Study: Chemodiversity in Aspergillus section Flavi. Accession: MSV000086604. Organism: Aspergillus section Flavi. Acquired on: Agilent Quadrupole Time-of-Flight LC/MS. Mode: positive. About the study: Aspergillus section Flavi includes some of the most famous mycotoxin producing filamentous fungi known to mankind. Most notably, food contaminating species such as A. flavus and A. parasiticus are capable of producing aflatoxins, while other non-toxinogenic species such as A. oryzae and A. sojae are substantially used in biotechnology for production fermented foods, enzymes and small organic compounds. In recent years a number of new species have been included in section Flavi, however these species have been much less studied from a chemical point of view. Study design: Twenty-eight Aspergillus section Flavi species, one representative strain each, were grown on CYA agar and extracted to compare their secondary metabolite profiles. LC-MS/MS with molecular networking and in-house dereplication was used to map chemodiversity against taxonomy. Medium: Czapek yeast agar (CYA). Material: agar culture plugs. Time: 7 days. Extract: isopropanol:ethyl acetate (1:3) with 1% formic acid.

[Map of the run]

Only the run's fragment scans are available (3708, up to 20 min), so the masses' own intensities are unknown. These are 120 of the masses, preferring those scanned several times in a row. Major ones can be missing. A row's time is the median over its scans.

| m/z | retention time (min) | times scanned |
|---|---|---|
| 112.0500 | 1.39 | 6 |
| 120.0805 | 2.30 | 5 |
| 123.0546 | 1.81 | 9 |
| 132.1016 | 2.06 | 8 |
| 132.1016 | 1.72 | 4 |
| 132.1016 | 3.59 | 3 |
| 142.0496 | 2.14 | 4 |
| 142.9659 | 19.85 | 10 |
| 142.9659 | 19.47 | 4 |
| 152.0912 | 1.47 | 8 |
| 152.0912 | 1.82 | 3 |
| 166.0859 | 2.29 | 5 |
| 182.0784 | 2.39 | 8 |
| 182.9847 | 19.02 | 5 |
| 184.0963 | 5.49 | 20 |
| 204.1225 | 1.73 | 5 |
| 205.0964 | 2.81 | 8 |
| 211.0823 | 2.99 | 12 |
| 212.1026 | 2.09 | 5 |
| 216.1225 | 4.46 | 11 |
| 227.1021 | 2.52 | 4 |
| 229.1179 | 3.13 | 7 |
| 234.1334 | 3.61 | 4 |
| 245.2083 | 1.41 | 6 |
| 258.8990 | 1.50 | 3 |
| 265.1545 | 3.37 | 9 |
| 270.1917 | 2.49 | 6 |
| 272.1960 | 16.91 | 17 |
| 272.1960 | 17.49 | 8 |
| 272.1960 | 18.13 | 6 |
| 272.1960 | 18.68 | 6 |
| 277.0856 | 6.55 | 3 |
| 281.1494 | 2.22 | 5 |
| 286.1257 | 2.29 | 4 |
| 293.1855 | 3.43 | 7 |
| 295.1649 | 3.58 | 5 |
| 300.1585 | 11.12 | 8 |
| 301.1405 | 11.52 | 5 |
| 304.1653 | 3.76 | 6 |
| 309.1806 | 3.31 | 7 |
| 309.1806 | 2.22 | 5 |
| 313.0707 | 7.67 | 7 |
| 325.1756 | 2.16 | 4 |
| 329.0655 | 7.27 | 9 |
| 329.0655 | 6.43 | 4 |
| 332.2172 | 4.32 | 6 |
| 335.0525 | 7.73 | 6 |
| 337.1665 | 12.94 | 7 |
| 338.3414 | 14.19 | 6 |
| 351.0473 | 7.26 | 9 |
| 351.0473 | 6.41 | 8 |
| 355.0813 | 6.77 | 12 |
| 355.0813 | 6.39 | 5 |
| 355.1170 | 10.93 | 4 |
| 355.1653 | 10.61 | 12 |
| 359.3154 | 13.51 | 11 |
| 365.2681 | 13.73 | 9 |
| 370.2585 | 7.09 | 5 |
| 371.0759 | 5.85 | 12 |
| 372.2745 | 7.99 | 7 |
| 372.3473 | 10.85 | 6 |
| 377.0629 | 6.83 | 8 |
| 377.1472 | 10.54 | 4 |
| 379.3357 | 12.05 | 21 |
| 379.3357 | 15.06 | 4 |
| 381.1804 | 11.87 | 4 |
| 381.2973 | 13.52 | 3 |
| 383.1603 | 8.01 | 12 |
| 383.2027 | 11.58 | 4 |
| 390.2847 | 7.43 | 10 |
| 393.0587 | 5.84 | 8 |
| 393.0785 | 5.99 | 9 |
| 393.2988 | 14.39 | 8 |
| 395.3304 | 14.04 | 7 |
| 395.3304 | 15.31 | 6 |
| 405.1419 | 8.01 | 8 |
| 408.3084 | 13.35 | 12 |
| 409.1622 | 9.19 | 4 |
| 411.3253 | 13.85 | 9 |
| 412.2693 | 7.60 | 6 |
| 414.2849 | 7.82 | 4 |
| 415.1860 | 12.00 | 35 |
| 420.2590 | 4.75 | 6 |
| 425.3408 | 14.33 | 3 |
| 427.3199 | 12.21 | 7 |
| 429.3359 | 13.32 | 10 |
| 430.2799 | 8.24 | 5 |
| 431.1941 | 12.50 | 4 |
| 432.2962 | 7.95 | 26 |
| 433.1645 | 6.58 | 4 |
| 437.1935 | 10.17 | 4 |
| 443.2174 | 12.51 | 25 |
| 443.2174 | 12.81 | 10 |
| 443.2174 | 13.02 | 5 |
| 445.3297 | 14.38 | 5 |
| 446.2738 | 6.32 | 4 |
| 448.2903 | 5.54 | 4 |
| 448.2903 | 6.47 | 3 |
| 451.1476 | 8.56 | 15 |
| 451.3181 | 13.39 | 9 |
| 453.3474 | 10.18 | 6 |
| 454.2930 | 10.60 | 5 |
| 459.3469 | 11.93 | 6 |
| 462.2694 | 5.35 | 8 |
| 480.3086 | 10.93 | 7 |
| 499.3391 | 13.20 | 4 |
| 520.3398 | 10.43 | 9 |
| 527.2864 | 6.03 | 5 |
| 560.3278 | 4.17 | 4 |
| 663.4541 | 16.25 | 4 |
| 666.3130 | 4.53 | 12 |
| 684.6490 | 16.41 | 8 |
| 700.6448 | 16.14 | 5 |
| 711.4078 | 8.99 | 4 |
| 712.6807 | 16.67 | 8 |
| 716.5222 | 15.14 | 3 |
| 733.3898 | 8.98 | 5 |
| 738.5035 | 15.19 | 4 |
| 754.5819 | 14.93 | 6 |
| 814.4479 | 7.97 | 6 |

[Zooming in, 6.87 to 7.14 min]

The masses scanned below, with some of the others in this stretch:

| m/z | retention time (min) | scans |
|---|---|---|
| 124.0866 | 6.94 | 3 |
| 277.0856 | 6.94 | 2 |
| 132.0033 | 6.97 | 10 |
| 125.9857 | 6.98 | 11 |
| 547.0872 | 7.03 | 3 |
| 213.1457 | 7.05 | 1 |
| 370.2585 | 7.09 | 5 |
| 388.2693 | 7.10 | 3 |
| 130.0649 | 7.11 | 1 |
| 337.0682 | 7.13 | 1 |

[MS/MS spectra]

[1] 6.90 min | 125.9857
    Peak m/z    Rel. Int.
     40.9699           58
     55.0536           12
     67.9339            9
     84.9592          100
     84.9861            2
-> Likely inorganic or metal-containing ion. Estimated probability 0.65.

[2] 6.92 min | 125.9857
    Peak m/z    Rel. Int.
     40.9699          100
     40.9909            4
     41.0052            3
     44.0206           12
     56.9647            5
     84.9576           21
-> Likely inorganic or metal-containing ion. Estimated probability 0.80.

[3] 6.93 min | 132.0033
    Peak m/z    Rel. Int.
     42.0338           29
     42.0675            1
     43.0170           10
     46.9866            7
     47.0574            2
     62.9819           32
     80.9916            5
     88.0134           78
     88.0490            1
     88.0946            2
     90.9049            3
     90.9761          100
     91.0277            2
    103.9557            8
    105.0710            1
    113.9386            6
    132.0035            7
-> Likely inorganic or metal-containing ion. A better scan would help confirm this. Estimated probability 0.78.

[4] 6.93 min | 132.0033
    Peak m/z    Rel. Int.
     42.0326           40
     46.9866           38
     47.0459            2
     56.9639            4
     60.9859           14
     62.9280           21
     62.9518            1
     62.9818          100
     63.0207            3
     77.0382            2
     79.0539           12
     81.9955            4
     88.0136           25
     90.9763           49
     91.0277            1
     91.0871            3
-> Likely inorganic or metal-containing ion. Estimated probability 0.80.

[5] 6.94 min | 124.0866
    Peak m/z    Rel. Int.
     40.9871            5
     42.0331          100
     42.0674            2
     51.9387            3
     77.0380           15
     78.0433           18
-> Ion C6H10N3+, likely [M+H]+ of C6H9N3; structure open. Estimated probability 0.76.
Candidates for C6H9N3 [M+H]+, with the chance of each: 3,3'-Iminobispropanenitrile, N#CCCNCCC#N: 0.18; 6-hydrazinylidenecyclohexa-2,4-dien-1-amine, NN=C1C=CC=CC1N: 0.03; other: 0.79

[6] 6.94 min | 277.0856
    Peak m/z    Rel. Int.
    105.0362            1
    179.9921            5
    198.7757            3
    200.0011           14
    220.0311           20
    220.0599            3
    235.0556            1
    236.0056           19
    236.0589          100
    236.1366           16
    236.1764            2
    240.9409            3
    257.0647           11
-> Likely calcium adduct ion: CaC12H17N2O3+. A better scan would help confirm this. Estimated probability 0.69.

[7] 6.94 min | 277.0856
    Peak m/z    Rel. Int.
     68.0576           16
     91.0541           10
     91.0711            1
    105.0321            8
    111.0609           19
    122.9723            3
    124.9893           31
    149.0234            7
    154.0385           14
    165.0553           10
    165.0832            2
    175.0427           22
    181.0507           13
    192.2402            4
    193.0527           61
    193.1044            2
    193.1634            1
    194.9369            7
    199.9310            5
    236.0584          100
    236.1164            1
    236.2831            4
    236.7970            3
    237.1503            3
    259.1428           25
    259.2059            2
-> Likely calcium adduct ion: CaC12H17N2O3+. A better scan would help confirm this. Estimated probability 0.67.

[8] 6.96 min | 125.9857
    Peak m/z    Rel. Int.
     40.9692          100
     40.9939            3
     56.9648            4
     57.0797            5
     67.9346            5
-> Likely inorganic or metal-containing ion. Estimated probability 0.65.

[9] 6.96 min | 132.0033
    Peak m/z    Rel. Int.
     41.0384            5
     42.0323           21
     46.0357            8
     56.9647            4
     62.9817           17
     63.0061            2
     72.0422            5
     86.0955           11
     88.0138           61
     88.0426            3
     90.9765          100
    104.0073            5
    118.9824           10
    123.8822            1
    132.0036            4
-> Likely inorganic or metal-containing ion. A better scan would help confirm this. Estimated probability 0.78.

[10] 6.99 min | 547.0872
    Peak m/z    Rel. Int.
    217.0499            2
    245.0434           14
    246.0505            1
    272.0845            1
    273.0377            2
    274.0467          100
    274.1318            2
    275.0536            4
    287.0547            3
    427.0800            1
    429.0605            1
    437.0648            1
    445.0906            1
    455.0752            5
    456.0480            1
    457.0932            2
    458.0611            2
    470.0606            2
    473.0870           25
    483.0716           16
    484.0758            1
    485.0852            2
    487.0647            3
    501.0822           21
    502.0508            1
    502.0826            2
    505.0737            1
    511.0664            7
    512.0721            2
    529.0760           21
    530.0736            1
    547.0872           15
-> Composition C28H19O12+; not identified further. Estimated probability 1.00. Likely class: Naphthopyrans.

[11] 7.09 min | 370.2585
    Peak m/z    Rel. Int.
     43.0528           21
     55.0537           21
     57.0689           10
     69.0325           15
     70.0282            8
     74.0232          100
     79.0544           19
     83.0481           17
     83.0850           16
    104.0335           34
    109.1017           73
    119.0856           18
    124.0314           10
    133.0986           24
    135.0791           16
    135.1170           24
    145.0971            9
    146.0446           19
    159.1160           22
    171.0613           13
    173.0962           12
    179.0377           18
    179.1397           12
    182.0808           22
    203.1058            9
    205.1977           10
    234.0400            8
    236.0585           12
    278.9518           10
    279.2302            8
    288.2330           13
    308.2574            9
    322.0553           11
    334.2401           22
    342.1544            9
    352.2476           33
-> Composition C20H36NO5+; not identified further. Estimated probability 0.99.

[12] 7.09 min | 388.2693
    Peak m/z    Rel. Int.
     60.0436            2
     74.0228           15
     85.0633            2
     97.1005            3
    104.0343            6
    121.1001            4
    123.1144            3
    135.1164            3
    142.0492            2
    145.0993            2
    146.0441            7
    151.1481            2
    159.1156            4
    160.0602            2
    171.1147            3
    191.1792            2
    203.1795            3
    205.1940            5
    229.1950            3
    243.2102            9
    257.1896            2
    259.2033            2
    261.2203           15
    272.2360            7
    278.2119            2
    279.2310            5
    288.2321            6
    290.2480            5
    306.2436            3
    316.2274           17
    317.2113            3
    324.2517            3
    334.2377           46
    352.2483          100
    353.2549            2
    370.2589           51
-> Ion C20H38NO6+, likely [M+H]+ of C20H37NO6; structure open. Estimated probability 0.96.

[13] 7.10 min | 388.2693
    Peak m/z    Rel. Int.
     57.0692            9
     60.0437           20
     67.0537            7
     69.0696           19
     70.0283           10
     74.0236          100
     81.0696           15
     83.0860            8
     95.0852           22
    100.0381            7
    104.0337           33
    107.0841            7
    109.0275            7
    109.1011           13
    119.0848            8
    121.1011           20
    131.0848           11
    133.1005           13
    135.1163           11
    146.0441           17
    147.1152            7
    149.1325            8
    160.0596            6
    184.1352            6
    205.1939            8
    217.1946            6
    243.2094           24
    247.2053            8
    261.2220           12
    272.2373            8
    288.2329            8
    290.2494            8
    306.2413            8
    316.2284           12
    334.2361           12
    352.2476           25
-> Composition C20H38NO6+; not identified further. This ion alone may not settle the call. Estimated probability 0.91.

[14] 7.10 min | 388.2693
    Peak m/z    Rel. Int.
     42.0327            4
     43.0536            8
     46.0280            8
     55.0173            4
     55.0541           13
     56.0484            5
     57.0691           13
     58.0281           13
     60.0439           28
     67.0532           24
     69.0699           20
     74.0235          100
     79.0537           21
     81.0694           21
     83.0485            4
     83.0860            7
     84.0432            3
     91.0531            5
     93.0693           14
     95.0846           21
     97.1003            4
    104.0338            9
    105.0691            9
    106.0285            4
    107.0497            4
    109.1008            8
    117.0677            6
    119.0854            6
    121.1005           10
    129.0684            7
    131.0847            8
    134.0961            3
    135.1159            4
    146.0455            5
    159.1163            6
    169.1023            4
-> Level 3: related to the [M+H-H2O]+ ion of 4-acetyloxy-2-amino-3,5,14-trihydroxyicos-6-enoic acid, CCCCCCC(O)CCCCCCC=CC(O)C(OC(C)=O)C(O)C(N)C(=O)O, with -C2H2 (-26.0157 Da). 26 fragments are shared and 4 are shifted. Ion formula C20H38NO6+. Treat the relationship as a lead only.

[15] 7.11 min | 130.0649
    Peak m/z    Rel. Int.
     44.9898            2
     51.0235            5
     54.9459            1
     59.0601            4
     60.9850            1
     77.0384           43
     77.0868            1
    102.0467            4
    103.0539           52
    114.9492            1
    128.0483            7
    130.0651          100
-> Composition C9H8N+; not identified further. Estimated probability 1.00.

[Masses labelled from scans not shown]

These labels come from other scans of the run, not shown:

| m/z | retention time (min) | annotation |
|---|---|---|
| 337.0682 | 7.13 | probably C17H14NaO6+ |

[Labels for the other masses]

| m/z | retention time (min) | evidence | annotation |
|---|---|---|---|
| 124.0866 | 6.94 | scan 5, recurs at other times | probably C6H9N3 [M+H]+ (perhaps background, or a peak's tail) |
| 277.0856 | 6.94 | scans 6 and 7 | probably a calcium adduct ion |
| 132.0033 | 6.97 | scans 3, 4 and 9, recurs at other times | probably an inorganic or metal-containing ion (perhaps background, or a peak's tail) |
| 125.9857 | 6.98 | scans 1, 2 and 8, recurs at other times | probably an inorganic or metal-containing ion (perhaps background, or a peak's tail) |
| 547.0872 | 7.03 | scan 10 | C28H19O12+ |
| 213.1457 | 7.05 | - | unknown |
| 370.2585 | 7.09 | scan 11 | C20H36NO5+ |
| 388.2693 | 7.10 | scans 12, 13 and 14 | probably C20H37NO6 [M+H]+ |
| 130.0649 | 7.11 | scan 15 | C9H8N+ |